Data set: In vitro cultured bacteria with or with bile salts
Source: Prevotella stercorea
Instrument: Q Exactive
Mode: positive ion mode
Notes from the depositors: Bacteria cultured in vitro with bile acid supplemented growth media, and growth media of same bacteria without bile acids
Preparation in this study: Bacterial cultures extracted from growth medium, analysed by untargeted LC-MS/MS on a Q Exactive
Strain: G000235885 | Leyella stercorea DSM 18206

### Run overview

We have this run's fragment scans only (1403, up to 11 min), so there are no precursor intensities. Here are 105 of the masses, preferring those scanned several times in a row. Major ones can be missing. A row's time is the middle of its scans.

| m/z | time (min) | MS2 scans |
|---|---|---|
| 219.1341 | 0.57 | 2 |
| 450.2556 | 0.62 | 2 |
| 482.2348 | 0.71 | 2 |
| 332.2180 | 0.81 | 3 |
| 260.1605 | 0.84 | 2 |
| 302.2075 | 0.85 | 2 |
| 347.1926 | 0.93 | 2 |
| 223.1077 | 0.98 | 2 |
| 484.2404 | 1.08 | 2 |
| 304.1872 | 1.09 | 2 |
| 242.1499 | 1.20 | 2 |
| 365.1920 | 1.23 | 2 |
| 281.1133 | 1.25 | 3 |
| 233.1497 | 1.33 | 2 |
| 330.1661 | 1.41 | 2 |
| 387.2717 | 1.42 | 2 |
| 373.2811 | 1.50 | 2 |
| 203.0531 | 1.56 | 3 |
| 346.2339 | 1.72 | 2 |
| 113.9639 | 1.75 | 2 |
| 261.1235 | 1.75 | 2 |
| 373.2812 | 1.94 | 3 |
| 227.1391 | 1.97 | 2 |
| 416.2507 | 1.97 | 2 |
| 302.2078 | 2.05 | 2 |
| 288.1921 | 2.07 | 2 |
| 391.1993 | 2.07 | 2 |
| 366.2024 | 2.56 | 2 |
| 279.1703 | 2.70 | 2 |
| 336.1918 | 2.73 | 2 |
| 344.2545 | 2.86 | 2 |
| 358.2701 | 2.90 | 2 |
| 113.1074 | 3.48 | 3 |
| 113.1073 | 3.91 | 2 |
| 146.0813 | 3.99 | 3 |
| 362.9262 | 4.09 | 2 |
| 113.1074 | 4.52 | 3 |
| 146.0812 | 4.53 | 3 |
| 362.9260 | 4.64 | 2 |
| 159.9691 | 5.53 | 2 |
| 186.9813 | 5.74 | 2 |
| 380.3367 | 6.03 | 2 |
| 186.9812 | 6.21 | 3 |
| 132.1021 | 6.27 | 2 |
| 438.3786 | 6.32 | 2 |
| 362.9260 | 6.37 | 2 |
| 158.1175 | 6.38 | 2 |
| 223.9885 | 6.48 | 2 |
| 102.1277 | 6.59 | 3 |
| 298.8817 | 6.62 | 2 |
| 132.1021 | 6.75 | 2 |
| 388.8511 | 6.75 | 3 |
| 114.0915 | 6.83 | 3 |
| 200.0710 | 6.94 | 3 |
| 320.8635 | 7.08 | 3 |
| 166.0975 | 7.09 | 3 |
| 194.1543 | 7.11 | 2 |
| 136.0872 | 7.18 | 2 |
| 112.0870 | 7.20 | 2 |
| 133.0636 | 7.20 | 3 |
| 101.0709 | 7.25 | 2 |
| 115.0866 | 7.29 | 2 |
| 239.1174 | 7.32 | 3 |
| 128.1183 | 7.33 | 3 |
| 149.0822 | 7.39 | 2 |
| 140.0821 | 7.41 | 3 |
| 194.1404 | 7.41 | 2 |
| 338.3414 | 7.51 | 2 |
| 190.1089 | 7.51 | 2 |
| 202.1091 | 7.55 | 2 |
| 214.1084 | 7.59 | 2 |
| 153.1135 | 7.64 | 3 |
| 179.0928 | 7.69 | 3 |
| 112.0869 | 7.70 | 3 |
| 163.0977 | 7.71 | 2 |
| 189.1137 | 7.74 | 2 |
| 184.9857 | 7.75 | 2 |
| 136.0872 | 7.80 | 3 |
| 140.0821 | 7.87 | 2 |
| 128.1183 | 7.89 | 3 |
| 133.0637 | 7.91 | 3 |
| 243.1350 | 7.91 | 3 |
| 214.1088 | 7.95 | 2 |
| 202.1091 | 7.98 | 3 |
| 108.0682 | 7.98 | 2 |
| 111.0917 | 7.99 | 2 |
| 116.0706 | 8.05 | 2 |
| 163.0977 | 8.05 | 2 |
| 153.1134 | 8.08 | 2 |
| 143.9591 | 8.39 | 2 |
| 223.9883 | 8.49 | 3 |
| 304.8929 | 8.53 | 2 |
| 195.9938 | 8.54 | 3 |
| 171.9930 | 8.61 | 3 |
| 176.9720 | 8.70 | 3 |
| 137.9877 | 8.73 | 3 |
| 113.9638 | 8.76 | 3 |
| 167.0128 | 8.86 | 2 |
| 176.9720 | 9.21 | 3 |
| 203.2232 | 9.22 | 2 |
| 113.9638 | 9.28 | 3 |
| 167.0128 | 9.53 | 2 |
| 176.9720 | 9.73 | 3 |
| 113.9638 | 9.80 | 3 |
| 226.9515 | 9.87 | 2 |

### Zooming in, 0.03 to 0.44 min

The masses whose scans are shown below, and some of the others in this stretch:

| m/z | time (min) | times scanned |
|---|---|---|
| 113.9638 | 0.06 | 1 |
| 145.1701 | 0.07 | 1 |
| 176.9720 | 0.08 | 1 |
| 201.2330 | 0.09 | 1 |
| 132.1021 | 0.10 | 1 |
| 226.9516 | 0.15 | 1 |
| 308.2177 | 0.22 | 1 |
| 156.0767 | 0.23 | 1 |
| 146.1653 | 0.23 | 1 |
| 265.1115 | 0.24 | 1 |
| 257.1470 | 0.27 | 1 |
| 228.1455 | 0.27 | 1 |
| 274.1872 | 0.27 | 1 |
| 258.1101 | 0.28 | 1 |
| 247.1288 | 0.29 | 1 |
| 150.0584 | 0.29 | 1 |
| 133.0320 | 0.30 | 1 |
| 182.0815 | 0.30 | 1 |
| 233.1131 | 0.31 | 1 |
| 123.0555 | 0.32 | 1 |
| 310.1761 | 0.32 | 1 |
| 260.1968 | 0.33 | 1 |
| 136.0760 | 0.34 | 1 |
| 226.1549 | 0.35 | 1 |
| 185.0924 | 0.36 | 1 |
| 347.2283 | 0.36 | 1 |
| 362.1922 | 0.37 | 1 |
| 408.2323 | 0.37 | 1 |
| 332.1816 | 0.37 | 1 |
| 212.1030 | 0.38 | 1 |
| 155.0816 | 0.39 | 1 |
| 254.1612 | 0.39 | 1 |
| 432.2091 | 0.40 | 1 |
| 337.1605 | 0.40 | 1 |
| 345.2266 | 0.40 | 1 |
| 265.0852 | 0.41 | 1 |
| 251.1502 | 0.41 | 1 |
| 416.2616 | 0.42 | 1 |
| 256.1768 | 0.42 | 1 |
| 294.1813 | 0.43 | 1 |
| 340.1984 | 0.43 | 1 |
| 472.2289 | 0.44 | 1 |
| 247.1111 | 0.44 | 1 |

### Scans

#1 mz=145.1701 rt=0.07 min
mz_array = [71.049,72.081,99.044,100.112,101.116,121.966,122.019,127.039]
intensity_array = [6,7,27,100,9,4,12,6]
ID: Likely formula C8H20N2 ([M+H]+, ion C8H21N2+). (p = 0.95). Likely class: Organonitrogen compounds.
Peaks:
- m/z 72.081 C4H10N+ (C4H11N lost)
- m/z 100.112 C6H14N+ (C2H7N lost)

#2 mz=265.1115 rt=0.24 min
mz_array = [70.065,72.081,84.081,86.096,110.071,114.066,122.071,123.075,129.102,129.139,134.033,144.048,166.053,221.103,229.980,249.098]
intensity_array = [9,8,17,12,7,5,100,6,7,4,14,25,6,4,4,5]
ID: Ion formula C12H17N4OS+; adduct and structure open. (p = 0.99).
Peaks:
- m/z 70.065 C4H8N+ (C8H9N3OS lost)
- m/z 72.081 C4H10N+ (C8H7N3OS lost)
- m/z 84.081 C5H10N+ (C7H7N3OS lost)
- m/z 86.096 C5H12N+ (C7H5N3OS lost)
- m/z 110.071 C5H8N3+ (C7H9NOS lost)
- m/z 114.066 C4H8N3O+ (C8H9NS lost)
- m/z 122.071 C6H8N3+ (C6H9NOS lost)
- m/z 129.102 C6H13N2O+ (C6H4N2S lost)
- m/z 144.048 C6H10NOS+ (C6H7N3 lost)

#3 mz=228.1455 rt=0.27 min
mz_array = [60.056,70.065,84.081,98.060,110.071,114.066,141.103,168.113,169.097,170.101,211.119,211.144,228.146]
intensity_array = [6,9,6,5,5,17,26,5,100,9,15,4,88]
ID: Likely formula C9H17N5O2 ([M+H]+, ion C9H18N5O2+). (p = 0.92).
Structure candidates for C9H17N5O2 [M+H]+, most likely first:
- CC1NC(=O)C(CCCNC(=N)N)NC1=O (in silico): 13%
- something else: 87%
Peaks:
- m/z 70.065 C4H8N+ (C5H10N4O2 lost)
- m/z 84.081 C5H10N+ (C4H8N4O2 lost)
- m/z 98.060 C5H8NO+ (C4H10N4O lost)
- m/z 110.071 C5H8N3+ (C4H10N2O2 lost)
- m/z 114.066 C4H8N3O+ (C5H10N2O lost)
- m/z 141.103 C7H13N2O+ (C2H5N3O lost)
- m/z 168.113 C8H14N3O+ (CH4N2O lost)
- m/z 169.097 C8H13N2O2+ (CH5N3 lost)
- m/z 211.119 C9H15N4O2+ (NH3 lost)
- m/z 228.146 C9H18N5O2+ precursor

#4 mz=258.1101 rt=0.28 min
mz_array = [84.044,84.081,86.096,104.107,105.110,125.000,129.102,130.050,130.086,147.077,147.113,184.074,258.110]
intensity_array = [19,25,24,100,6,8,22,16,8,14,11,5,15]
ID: Ion formula C8H21NO6P+; adduct and structure open. (p = 0.99).
Peaks:
- m/z 84.044 C4H6NO+
- m/z 84.081 C5H10N+
- m/z 86.096 C5H12N+ (C3H9O6P lost)
- m/z 104.107 C5H14NO+ (C3H7O5P lost)
- m/z 125.000 C2H6O4P+ (C6H15NO2 lost)
- m/z 130.050 C5H8NO3+
- m/z 130.086 C6H12NO2+
- m/z 184.074 C5H15NO4P+ (C3H6O2 lost)
- m/z 258.110 C8H21NO6P+ precursor

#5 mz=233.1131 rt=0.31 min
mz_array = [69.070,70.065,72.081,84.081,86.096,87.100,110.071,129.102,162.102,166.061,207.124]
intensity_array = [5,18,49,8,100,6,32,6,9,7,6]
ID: Likely formula C9H16N2O5 ([M+H]+, ion C9H17N2O5+). (p = 0.99).
Structure candidates for C9H16N2O5 [M+H]+, most likely first:
- H-val-asp-oh, CC(C)C(N)C(=O)NC(CC(=O)O)C(=O)O: 10%
- something else: 90%
Peaks:
- m/z 69.070 C5H9+ (C4H8N2O5 lost)
- m/z 70.065 C4H8N+ (C5H9NO5 lost)
- m/z 72.081 C4H10N+ (C5H7NO5 lost)
- m/z 84.081 C5H10N+ (C4H7NO5 lost)
- m/z 86.096 C5H12N+ (C4H5NO5 lost)
- m/z 129.102 C6H13N2O+ (C3H4O4 lost)

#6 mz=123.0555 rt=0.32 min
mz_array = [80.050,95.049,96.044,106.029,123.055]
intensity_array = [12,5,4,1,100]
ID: C6H6N2O, seen as [M+H]+; assigned to Nicotinamide, NC(=O)c1cccnc1. (p = 0.93).
Structure candidates for C6H6N2O [M+H]+, most likely first:
- Nicotinamide, NC(=O)c1cccnc1: 93%
- something else: 7%
Peaks:
- m/z 80.050 C5H6N+ (HNCO lost)
- m/z 96.044 C5H6NO+ (HCN lost)
- m/z 106.029 C6H4NO+ (NH3 lost)
- m/z 123.055 C6H7N2O+ precursor

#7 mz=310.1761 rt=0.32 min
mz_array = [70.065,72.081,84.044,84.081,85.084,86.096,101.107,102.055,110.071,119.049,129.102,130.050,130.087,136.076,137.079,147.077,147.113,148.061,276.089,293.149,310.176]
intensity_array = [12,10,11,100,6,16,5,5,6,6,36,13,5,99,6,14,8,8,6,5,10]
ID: [M+H]+ of C15H23N3O4; a weak lead is H-Lys-Tyr-OH, NCCCCC(N)C(=O)NC(Cc1ccc(O)cc1)C(=O)O or something close to it. (p = 0.52).
Structure candidates for C15H23N3O4 [M+H]+, most likely first:
- H-Lys-Tyr-OH, NCCCCC(N)C(=O)NC(Cc1ccc(O)cc1)C(=O)O: 39%
- tyrosyllysine, NCCCCC(NC(=O)C(N)Cc1ccc(O)cc1)C(=O)O: 16%
- something else: 45%
Peaks:
- m/z 70.065 C4H8N+
- m/z 72.081 C4H10N+
- m/z 84.044 C4H6NO+
- m/z 84.081 C5H10N+
- m/z 86.096 C5H12N+
- m/z 101.107 C5H13N2+
- m/z 102.055 C4H8NO2+
- m/z 110.071 C5H8N3+
- m/z 119.049 C8H7O+ (C7H17N3O3 lost)
- m/z 129.102 C6H13N2O+ (C9H11NO3 lost)
- m/z 130.050 C5H8NO3+ (C10H16N2O lost)
- m/z 130.087 C6H12NO2+ (C9H12N2O2 lost)
- m/z 136.076 C8H10NO+ (C7H14N2O3 lost)
- m/z 147.077 C5H11N2O3+ (C10H13NO lost)
- m/z 147.113 C6H15N2O2+ (C9H9NO2 lost)
- m/z 148.061 C5H10NO4+ (C10H14N2 lost)
- m/z 293.149 C15H21N2O4+ (NH3 lost)
- m/z 310.176 C15H24N3O4+ precursor

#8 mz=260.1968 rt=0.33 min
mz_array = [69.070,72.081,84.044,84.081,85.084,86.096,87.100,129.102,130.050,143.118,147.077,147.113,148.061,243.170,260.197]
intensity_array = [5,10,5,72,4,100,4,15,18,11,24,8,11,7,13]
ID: Likely formula C12H25N3O3 ([M+H]+, ion C12H26N3O3+). (p = 0.99). Likely class: Carboxylic acids and derivatives.
Structure candidates for C12H25N3O3 [M+H]+, most likely first:
- isoleucyl-lysine, CCC(C)C(N)C(=O)NC(CCCCN)C(=O)O: 17%
- leucyllysine, CC(C)CC(N)C(=O)NC(CCCCN)C(=O)O: 10%
- H-Lys-Leu-OH, CC(C)CC(NC(=O)C(N)CCCCN)C(=O)O: 4%
- Lysyl-Isoleucine, CCC(C)C(NC(=O)C(N)CCCCN)C(=O)O: 4%
- something else: 65%
Peaks:
- m/z 69.070 C5H9+ (C7H17N3O3 lost)
- m/z 72.081 C4H10N+ (C8H16N2O3 lost)
- m/z 84.044 C4H6NO+ (C8H20N2O2 lost)
- m/z 84.081 C5H10N+ (C7H16N2O3 lost)
- m/z 86.096 C5H12N+ (C7H14N2O3 lost)
- m/z 129.102 C6H13N2O+ (C6H13NO2 lost)
- m/z 130.050 C5H8NO3+ (C7H18N2 lost)
- m/z 143.118 C7H15N2O+ (C5H11NO2 lost)
- m/z 147.077 C5H11N2O3+ (C7H15N lost)
- m/z 147.113 C6H15N2O2+ (C6H11NO lost)
- m/z 243.170 C12H23N2O3+ (NH3 lost)
- m/z 260.197 C12H26N3O3+ precursor

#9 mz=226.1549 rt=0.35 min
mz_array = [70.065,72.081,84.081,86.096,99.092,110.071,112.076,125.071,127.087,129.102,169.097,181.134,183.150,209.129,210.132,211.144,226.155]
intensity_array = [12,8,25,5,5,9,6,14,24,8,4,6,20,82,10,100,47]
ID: Ion formula C11H20N3O2+; adduct and structure open. (p = 0.93).
Structure candidates for C11H19N3O2 [M+H]+, most likely first:
- NCCCCC1NC(=O)C2CCCN2C1=O: 17%
- something else: 83%
Peaks:
- m/z 70.065 C4H8N+ (C7H12N2O2 lost)
- m/z 72.081 C4H10N+ (C7H10N2O2 lost)
- m/z 84.081 C5H10N+ (C6H10N2O2 lost)
- m/z 86.096 C5H12N+ (C6H8N2O2 lost)
- m/z 99.092 C5H11N2+ (C6H9NO2 lost)
- m/z 110.071 C5H8N3+ (C6H12O2 lost)
- m/z 112.076 C6H10NO+ (C5H10N2O lost)
- m/z 125.071 C6H9N2O+ (C5H11NO lost)
- m/z 127.087 C6H11N2O+ (C5H9NO lost)
- m/z 129.102 C6H13N2O+ (C5H7NO lost)
- m/z 169.097 C8H13N2O2+ (C3H7N lost)
- m/z 181.134 C10H17N2O+ (CH3NO lost)
- m/z 183.150 C10H19N2O+ (HNCO lost)
- m/z 209.129 C11H17N2O2+ (NH3 lost)
- m/z 226.155 C11H20N3O2+ precursor

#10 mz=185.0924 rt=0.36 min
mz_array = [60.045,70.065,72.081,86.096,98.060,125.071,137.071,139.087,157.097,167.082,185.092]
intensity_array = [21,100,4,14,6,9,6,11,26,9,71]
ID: Ion formula C8H13N2O3+; adduct and structure open. Possibly formed in the source. (p = 1.00).
Peaks:
- m/z 60.045 C2H6NO+ (C6H7NO2 lost)
- m/z 70.065 C4H8N+ (C4H5NO3 lost)
- m/z 72.081 C4H10N+ (C4H3NO3 lost)
- m/z 86.096 C5H12N+ (C3HNO3 lost)
- m/z 98.060 C5H8NO+ (C3H5NO2 lost)
- m/z 125.071 C6H9N2O+ (C2H4O2 lost)
- m/z 137.071 C7H9N2O+ (CH4O2 lost)
- m/z 139.087 C7H11N2O+ (CH2O2 lost)
- m/z 157.097 C7H13N2O2+ (CO lost)
- m/z 167.082 C8H11N2O2+ (H2O lost)
- m/z 185.092 C8H13N2O3+ precursor

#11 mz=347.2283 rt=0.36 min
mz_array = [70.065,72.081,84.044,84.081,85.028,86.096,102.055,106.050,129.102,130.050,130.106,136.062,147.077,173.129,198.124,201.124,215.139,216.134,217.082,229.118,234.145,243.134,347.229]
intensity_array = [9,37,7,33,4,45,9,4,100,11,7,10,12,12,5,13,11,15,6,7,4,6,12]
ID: [M+H]+ of C15H30N4O5; a weak lead is Lys-Ile-Ser, CCC(C)C(NC(=O)C(N)CCCCN)C(=O)NC(CO)C(=O)O or something close to it. (p = 0.51).
Peaks:
- m/z 70.065 C4H8N+
- m/z 72.081 C4H10N+
- m/z 84.044 C4H6NO+
- m/z 84.081 C5H10N+
- m/z 85.028 C4H5O2+
- m/z 86.096 C5H12N+
- m/z 102.055 C4H8NO2+
- m/z 106.050 C3H8NO3+
- m/z 129.102 C6H13N2O+
- m/z 130.050 C5H8NO3+
- m/z 147.077 C5H11N2O3+
- m/z 173.129 C8H17N2O2+ (C7H14N2O3 lost)
- m/z 198.124 C9H16N3O2+ (C6H15NO3 lost)
- m/z 201.124 C9H17N2O3+ (C6H14N2O2 lost)
- m/z 215.139 C10H19N2O3+ (C5H12N2O2 lost)
- m/z 216.134 C9H18N3O3+ (C6H13NO2 lost)
- m/z 217.082 C8H13N2O5+ (C7H18N2 lost)
- m/z 229.118 C10H17N2O4+ (C5H14N2O lost)
- m/z 234.145 C9H20N3O4+ (C6H11NO lost)
- m/z 243.134 C11H19N2O4+ (C4H12N2O lost)
- m/z 347.229 C15H31N4O5+ precursor

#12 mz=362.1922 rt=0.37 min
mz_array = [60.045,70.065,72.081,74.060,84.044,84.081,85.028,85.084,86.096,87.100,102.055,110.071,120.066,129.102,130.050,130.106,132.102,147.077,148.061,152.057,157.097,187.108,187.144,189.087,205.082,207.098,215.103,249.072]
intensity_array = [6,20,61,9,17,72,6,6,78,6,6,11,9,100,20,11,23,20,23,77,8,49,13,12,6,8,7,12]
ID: Likely formula C15H27N3O7 ([M+H]+, ion C15H28N3O7+). (p = 1.00).
Peaks:
- m/z 60.045 C2H6NO+
- m/z 70.065 C4H8N+
- m/z 72.081 C4H10N+
- m/z 74.060 C3H8NO+
- m/z 84.044 C4H6NO+
- m/z 84.081 C5H10N+
- m/z 85.028 C4H5O2+
- m/z 86.096 C5H12N+
- m/z 102.055 C4H8NO2+
- m/z 110.071 C5H8N3+
- m/z 120.066 C4H10NO3+
- m/z 129.102 C6H13N2O+
- m/z 130.050 C5H8NO3+
- m/z 132.102 C6H14NO2+
- m/z 147.077 C5H11N2O3+
- m/z 148.061 C5H10NO4+
- m/z 157.097 C7H13N2O2+
- m/z 187.108 C8H15N2O3+ (C7H13NO4 lost)
- m/z 187.144 C9H19N2O2+ (C6H9NO5 lost)
- m/z 189.087 C7H13N2O4+ (C8H15NO3 lost)
- m/z 205.082 C7H13N2O5+ (C8H15NO2 lost)
- m/z 207.098 C7H15N2O5+ (C8H13NO2 lost)
- m/z 215.103 C9H15N2O4+ (C6H13NO3 lost)
- m/z 249.072 C8H13N2O7+ (C7H15N lost)

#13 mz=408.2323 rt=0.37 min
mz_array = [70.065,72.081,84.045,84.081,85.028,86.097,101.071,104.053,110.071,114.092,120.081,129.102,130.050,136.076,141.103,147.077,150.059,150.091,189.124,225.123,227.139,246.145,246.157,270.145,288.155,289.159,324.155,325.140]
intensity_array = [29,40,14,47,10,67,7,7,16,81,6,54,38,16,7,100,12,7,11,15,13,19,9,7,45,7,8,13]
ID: Ion formula probably C17H34N3O8+. A better scan would help confirm this. (p = 0.66).
Peaks:
- m/z 70.065 C4H8N+
- m/z 72.081 C4H10N+
- m/z 84.045 C4H6NO+
- m/z 84.081 C5H10N+
- m/z 85.028 C4H5O2+
- m/z 86.097 C5H12N+
- m/z 101.071 C4H9N2O+
- m/z 110.071 C5H8N3+
- m/z 114.092 C6H12NO+
- m/z 120.081 C8H10N+
- m/z 129.102 C6H13N2O+
- m/z 130.050 C5H8NO3+
- m/z 136.076 C8H10NO+
- m/z 141.103 C7H13N2O+
- m/z 147.077 C5H11N2O3+
- m/z 150.091 C9H12NO+
- m/z 189.124 C8H17N2O3+
- m/z 227.139 C11H19N2O3+ (C6H15NO5 lost)
- m/z 246.145 C10H20N3O4+ (C7H14O4 lost)
- m/z 288.155 C12H22N3O5+ (C5H12O3 lost)
- m/z 324.155 C15H22N3O5+

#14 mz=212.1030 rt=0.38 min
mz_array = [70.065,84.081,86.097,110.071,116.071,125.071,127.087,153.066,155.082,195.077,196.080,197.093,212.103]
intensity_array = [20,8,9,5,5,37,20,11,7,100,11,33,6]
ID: Ion formula C9H14N3O3+; adduct and structure open. (p = 0.99).
Peaks:
- m/z 70.065 C4H8N+ (C5H6N2O3 lost)
- m/z 84.081 C5H10N+ (C4H4N2O3 lost)
- m/z 86.097 C5H12N+ (C4H2N2O3 lost)
- m/z 110.071 C5H8N3+ (C4H6O3 lost)
- m/z 116.071 C5H10NO2+ (C4H4N2O lost)
- m/z 125.071 C6H9N2O+ (C3H5NO2 lost)
- m/z 127.087 C6H11N2O+ (C3H3NO2 lost)
- m/z 153.066 C7H9N2O2+ (C2H5NO lost)
- m/z 155.082 C7H11N2O2+ (C2H3NO lost)
- m/z 195.077 C9H11N2O3+ (NH3 lost)
- m/z 212.103 C9H14N3O3+ precursor

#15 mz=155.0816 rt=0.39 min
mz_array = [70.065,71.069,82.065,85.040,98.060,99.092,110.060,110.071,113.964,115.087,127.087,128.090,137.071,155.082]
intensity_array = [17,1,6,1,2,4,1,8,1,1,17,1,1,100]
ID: Likely Cyclo-prolylglycine, O=C1NCC(=O)N2CCCC12 or a close isomer (C7H10N2O2, [M+H]+). (p = 0.86).
Peaks:
- m/z 70.065 C4H8N+ (C3H3NO2 lost)
- m/z 82.065 C5H8N+ (C2H3NO2 lost)
- m/z 85.040 C3H5N2O+ (C4H6O lost)
- m/z 98.060 C5H8NO+ (C2H3NO lost)
- m/z 99.092 C5H11N2+ (C2O2 lost)
- m/z 110.060 C6H8NO+ (CH3NO lost)
- m/z 127.087 C6H11N2O+ (CO lost)
- m/z 137.071 C7H9N2O+ (H2O lost)
- m/z 155.082 C7H11N2O2+ precursor

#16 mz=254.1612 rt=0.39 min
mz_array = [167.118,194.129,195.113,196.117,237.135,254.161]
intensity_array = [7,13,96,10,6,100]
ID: [M+H]+ of C11H19N5O2; a weak lead is Verpacamide A, NC(N)=NCCCC1NC(=O)C2CCCN2C1=O or something close to it. (p = 0.60). Likely class: Carboxylic acids and derivatives.
Peaks:
- m/z 167.118 C9H15N2O+ (C2H5N3O lost)
- m/z 194.129 C10H16N3O+ (CH4N2O lost)
- m/z 195.113 C10H15N2O2+ (CH5N3 lost)
- m/z 237.135 C11H17N4O2+ (NH3 lost)
- m/z 254.161 C11H20N5O2+ precursor

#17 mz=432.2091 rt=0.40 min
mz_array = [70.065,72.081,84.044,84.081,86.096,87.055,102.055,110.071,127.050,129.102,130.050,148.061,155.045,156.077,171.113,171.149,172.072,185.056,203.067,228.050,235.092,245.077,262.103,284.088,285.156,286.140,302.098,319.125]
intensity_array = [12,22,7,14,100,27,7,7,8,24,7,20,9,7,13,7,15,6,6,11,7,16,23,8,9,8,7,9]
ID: Likely formula C17H29N5O8 ([M+H]+, ion C17H30N5O8+). (p = 1.00).
Structure candidates for C17H29N5O8 [M+H]+, most likely first:
- CCC(C)C(N)C(=O)NCC(=O)NC(CC(N)=O)C(=O)NC(CCC(=O)O)C(=O)O (in silico): 10%
- something else: 90%
Peaks:
- m/z 70.065 C4H8N+
- m/z 72.081 C4H10N+
- m/z 84.044 C4H6NO+
- m/z 84.081 C5H10N+
- m/z 86.096 C5H12N+
- m/z 87.055 C3H7N2O+
- m/z 102.055 C4H8NO2+
- m/z 110.071 C5H8N3+
- m/z 127.050 C5H7N2O2+
- m/z 129.102 C6H13N2O+
- m/z 130.050 C5H8NO3+
- m/z 148.061 C5H10NO4+
- m/z 155.045 C6H7N2O3+
- m/z 156.077 C6H10N3O2+
- m/z 171.113 C8H15N2O2+
- m/z 171.149 C9H19N2O+
- m/z 172.072 C6H10N3O3+
- m/z 185.056 C7H9N2O4+
- m/z 203.067 C7H11N2O5+
- m/z 228.050 C9H10NO6+
- m/z 235.092 C8H15N2O6+ (C9H15N3O2 lost)
- m/z 245.077 C9H13N2O6+ (C8H17N3O2 lost)
- m/z 262.103 C9H16N3O6+ (C8H14N2O2 lost)
- m/z 284.088 C11H14N3O6+ (C6H16N2O2 lost)
- m/z 286.140 C12H20N3O5+ (C5H10N2O3 lost)
- m/z 302.098 C11H16N3O7+ (C6H14N2O lost)
- m/z 319.125 C11H19N4O7+ (C6H11NO lost)

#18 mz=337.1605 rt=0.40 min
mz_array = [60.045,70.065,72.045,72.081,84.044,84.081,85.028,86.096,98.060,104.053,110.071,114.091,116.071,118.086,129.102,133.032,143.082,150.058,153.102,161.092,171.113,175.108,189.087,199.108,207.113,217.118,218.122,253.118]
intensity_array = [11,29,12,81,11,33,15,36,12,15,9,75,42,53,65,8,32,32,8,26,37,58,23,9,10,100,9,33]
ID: Likely formula C13H24N2O8 ([M+H]+, ion C13H25N2O8+). (p = 0.94). Likely class: Carboxylic acids and derivatives.
Peaks:
- m/z 60.045 C2H6NO+
- m/z 70.065 C4H8N+
- m/z 72.045 C3H6NO+
- m/z 72.081 C4H10N+
- m/z 84.044 C4H6NO+
- m/z 84.081 C5H10N+
- m/z 85.028 C4H5O2+
- m/z 86.096 C5H12N+
- m/z 98.060 C5H8NO+
- m/z 114.091 C6H12NO+
- m/z 116.071 C5H10NO2+
- m/z 118.086 C5H12NO2+
- m/z 129.102 C6H13N2O+
- m/z 143.082 C6H11N2O2+ (C7H14O6 lost)
- m/z 153.102 C8H13N2O+ (C5H12O7 lost)
- m/z 161.092 C6H13N2O3+ (C7H12O5 lost)
- m/z 171.113 C8H15N2O2+ (C5H10O6 lost)
- m/z 175.108 C7H15N2O3+ (C6H10O5 lost)
- m/z 189.087 C7H13N2O4+ (C6H12O4 lost)
- m/z 199.108 C9H15N2O3+ (C4H10O5 lost)
- m/z 207.113 C11H15N2O2+
- m/z 217.118 C9H17N2O4+ (C4H8O4 lost)
- m/z 253.118 C12H17N2O4+

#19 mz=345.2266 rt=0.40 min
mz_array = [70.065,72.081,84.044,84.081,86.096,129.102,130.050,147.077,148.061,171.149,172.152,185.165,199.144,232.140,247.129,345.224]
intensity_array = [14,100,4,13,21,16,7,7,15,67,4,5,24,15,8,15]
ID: Low-mass fragments fit 171.149 C9H19N2O+, 130.050 C5H8NO3+, 129.102 C6H13N2O+, 86.096 C5H12N+, 84.081 C5H10N+, 72.081 C4H10N+, 70.065 C4H8N+. Commonly read as 86.096 (leucine or isoleucine immonium), though other structures fit.

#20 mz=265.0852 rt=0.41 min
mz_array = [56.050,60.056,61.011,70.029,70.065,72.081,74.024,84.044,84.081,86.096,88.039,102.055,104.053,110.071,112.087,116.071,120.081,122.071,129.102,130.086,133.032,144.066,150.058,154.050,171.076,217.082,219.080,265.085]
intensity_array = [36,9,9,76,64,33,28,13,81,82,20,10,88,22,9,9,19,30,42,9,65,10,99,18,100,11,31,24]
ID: [M+H]+ of C9H16N2O5S, probably CSCCC(NC(=O)CC(N)C(=O)O)C(=O)O. (p = 0.76).
Structure candidates for C9H16N2O5S [M+H]+, most likely first:
- CSCCC(NC(=O)CC(N)C(=O)O)C(=O)O: 76%
- something else: 24%
Peaks:
- m/z 56.050 C3H6N+
- m/z 61.011 C2H5S+
- m/z 70.029 C3H4NO+ (C6H13NO4S lost)
- m/z 70.065 C4H8N+ (C5H9NO5S lost)
- m/z 72.081 C4H10N+ (C5H7NO5S lost)
- m/z 74.024 C2H4NO2+ (C7H13NO3S lost)
- m/z 84.044 C4H6NO+ (C5H11NO4S lost)
- m/z 84.081 C5H10N+ (C4H7NO5S lost)
- m/z 86.096 C5H12N+ (C4H5NO5S lost)
- m/z 88.039 C3H6NO2+ (C6H11NO3S lost)
- m/z 102.055 C4H8NO2+ (C5H9NO3S lost)
- m/z 104.053 C4H10NS+ (C5H7NO5 lost)
- m/z 116.071 C5H10NO2+ (C4H7NO3S lost)
- m/z 120.081 C8H10N+
- m/z 129.102 C6H13N2O+ (C3H4O4S lost)
- m/z 130.086 C6H12NO2+ (C3H5NO3S lost)
- m/z 133.032 C5H9O2S+ from *C(CCSC)C(=O)O
- m/z 144.066 C6H10NO3+ (C3H7NO2S lost)
- m/z 150.058 C5H12NO2S+ from *NC(CCSC)C(=O)O
- m/z 154.050 C7H8NO3+
- m/z 171.076 C7H11N2O3+ (C2H6O2S lost)
- m/z 217.082 C8H13N2O5+ (CH4S lost)
- m/z 219.080 C8H15N2O3S+ (CH2O2 lost)
- m/z 265.085 C9H17N2O5S+ precursor

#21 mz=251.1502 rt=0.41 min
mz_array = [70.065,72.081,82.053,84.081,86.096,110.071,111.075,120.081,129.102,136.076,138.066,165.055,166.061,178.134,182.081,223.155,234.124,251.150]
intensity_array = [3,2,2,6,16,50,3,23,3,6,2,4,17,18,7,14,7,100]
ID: Ion formula C12H19N4O2+; adduct and structure open. (p = 0.99). Likely class: Carboxylic acids and derivatives.
Peaks:
- m/z 70.065 C4H8N+ (C8H11N3O2 lost)
- m/z 72.081 C4H10N+ (C8H9N3O2 lost)
- m/z 84.081 C5H10N+ (C7H9N3O2 lost)
- m/z 86.096 C5H12N+ (C7H7N3O2 lost)
- m/z 110.071 C5H8N3+ (C7H11NO2 lost)
- m/z 120.081 C8H10N+ (C4H9N3O2 lost)
- m/z 129.102 C6H13N2O+ (C6H6N2O lost)
- m/z 136.076 C8H10NO+ (C4H9N3O lost)
- m/z 138.066 C6H8N3O+ (C6H11NO lost)
- m/z 166.061 C7H8N3O2+ (C5H11N lost)
- m/z 178.134 C10H16N3+ (C2H3NO2 lost)
- m/z 223.155 C11H19N4O+ (CO lost)
- m/z 234.124 C12H16N3O2+ (NH3 lost)
- m/z 251.150 C12H19N4O2+ precursor

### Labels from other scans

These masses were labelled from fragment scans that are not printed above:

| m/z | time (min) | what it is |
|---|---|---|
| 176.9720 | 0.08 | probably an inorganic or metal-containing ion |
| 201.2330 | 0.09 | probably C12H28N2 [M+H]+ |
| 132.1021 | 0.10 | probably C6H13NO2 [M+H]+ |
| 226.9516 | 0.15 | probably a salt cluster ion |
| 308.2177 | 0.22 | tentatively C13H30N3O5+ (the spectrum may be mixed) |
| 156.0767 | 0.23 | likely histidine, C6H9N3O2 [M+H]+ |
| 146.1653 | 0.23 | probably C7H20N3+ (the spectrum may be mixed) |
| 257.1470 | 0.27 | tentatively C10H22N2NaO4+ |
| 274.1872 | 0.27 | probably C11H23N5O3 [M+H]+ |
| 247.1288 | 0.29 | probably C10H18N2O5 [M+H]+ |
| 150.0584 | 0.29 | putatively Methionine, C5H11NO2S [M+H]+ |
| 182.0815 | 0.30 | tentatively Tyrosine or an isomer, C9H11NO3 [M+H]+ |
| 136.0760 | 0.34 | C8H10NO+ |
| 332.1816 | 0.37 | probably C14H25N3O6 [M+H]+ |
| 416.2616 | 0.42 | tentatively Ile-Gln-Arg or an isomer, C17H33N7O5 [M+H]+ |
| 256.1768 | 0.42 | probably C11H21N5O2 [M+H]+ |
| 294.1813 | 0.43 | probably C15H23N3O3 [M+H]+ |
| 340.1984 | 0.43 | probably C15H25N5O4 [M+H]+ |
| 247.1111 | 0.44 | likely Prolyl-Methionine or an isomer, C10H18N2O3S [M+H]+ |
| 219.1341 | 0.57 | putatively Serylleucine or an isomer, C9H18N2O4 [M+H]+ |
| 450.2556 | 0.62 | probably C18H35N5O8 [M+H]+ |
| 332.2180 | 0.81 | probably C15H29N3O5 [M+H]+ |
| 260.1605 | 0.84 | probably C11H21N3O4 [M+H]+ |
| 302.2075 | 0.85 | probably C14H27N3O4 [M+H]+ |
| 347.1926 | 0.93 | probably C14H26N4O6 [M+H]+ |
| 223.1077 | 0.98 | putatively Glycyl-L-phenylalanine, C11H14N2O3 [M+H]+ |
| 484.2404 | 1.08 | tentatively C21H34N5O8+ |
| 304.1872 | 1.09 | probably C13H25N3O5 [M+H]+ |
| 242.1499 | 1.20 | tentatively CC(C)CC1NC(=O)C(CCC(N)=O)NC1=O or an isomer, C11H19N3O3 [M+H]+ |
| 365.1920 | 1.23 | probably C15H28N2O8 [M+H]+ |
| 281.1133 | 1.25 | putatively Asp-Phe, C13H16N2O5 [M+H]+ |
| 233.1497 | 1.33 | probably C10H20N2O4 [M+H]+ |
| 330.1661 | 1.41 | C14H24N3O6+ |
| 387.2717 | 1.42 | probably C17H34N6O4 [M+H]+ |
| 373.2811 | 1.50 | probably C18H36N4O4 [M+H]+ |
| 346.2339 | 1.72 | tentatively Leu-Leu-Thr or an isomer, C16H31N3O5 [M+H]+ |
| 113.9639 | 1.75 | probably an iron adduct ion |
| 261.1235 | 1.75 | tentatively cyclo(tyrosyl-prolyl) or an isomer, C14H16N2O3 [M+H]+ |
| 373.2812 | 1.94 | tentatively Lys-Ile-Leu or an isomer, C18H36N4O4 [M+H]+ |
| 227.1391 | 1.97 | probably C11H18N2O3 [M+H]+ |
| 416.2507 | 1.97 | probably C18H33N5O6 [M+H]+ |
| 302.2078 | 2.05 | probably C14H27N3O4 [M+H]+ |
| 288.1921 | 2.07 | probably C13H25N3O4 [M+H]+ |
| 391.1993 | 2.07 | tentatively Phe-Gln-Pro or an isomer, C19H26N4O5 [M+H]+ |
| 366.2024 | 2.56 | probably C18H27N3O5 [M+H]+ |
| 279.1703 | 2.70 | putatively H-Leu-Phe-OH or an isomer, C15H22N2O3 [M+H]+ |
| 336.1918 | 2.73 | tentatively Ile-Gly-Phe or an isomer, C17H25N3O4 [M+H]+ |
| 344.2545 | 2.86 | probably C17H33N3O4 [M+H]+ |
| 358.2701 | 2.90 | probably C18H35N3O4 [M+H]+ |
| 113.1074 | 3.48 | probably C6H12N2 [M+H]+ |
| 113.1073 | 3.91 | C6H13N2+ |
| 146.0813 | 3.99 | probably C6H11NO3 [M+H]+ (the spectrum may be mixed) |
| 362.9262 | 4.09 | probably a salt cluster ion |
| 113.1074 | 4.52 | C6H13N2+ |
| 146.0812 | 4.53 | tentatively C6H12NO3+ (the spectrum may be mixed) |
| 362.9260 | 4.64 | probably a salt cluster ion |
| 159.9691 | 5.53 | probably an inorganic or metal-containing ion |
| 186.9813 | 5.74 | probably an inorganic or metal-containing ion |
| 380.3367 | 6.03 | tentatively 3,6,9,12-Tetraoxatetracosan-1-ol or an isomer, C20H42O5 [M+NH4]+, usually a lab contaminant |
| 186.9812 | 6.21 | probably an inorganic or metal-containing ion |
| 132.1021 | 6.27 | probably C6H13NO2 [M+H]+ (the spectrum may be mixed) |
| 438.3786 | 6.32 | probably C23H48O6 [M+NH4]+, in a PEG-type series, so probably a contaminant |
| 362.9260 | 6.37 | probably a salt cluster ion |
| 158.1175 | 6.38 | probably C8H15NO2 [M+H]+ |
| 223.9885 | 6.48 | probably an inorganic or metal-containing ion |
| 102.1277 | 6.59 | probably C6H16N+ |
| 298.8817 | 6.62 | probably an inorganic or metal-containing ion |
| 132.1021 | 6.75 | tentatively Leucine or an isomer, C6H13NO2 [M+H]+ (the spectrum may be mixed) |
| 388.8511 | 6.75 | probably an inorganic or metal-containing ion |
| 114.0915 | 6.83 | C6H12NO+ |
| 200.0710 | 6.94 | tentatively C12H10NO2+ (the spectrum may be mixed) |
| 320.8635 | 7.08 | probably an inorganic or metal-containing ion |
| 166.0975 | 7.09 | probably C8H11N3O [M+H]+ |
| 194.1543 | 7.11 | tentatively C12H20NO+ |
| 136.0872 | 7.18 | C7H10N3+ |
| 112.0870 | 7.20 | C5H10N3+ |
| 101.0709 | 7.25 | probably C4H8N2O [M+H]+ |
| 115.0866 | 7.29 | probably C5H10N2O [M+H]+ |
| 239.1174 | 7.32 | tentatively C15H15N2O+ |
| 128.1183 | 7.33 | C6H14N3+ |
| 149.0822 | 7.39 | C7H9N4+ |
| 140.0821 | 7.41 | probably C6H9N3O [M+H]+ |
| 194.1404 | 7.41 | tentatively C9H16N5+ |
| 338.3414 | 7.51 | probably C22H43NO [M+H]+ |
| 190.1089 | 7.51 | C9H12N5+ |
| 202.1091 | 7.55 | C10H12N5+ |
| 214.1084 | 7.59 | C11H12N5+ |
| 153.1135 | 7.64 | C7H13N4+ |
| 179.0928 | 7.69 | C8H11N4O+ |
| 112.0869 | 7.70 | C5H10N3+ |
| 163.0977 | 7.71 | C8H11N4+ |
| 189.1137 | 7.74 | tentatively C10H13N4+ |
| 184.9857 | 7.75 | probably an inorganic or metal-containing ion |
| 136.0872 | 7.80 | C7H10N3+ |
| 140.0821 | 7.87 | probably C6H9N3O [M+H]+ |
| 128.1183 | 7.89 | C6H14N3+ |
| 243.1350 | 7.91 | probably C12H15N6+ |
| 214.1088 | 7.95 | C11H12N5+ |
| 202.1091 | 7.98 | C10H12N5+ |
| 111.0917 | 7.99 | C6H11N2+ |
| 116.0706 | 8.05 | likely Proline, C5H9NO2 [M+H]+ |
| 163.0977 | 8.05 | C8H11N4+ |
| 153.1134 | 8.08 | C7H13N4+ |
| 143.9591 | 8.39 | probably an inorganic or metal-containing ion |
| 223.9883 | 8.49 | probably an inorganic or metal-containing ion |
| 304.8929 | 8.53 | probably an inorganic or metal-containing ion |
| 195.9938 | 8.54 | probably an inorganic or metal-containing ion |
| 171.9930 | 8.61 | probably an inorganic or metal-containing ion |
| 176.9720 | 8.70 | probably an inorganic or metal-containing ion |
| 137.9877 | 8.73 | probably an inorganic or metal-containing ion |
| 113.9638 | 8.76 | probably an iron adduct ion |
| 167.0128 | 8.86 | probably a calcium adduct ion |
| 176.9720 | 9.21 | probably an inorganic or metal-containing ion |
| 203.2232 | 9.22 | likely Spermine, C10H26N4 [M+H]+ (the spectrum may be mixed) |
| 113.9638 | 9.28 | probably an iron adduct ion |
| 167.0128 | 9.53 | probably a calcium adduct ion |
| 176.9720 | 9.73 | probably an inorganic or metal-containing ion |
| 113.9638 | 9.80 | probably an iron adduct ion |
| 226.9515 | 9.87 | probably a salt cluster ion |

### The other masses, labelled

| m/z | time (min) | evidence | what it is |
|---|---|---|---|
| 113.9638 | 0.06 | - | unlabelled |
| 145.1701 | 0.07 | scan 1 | probably C8H20N2 [M+H]+ |
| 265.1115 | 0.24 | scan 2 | C12H17N4OS+ |
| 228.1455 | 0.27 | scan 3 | probably C9H17N5O2 [M+H]+ |
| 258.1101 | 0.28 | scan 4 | C8H21NO6P+ |
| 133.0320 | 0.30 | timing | probably [M+H-NH3]+ of the molecule that gives 150.0584 (putatively Methionine) |
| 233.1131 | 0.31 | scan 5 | probably C9H16N2O5 [M+H]+ |
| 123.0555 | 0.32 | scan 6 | Nicotinamide, C6H6N2O [M+H]+ |
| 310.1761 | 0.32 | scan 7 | tentatively H-Lys-Tyr-OH or an isomer, C15H23N3O4 [M+H]+ |
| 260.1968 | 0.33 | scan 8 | probably C12H25N3O3 [M+H]+ |
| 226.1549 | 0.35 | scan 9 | C11H20N3O2+ |
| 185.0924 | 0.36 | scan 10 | C8H13N2O3+ |
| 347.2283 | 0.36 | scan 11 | tentatively Lys-Ile-Ser or an isomer, C15H30N4O5 [M+H]+ |
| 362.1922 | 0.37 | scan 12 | probably C15H27N3O7 [M+H]+ |
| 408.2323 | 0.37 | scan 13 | tentatively C17H34N3O8+ |
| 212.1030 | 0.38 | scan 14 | C9H14N3O3+ |
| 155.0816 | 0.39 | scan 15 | likely Cyclo-prolylglycine or an isomer, C7H10N2O2 [M+H]+ |
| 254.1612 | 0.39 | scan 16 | tentatively Verpacamide A or an isomer, C11H19N5O2 [M+H]+ |
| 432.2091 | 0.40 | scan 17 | probably C17H29N5O8 [M+H]+ |
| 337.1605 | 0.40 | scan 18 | probably C13H24N2O8 [M+H]+ |
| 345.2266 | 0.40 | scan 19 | unlabelled |
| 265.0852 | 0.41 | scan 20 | likely CSCCC(NC(=O)CC(N)C(=O)O)C(=O)O, C9H16N2O5S [M+H]+ |
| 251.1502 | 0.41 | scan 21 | C12H19N4O2+ |
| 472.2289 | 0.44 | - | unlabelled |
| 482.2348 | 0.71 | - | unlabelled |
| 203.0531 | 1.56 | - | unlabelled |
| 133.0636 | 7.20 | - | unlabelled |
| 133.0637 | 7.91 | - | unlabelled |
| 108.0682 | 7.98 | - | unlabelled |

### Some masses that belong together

- At 0.29 min, 2 masses probably come from one molecule, putatively Methionine (C5H11NO2S): 150.0584 [M+H]+ and 133.0320 [M+H-NH3]+.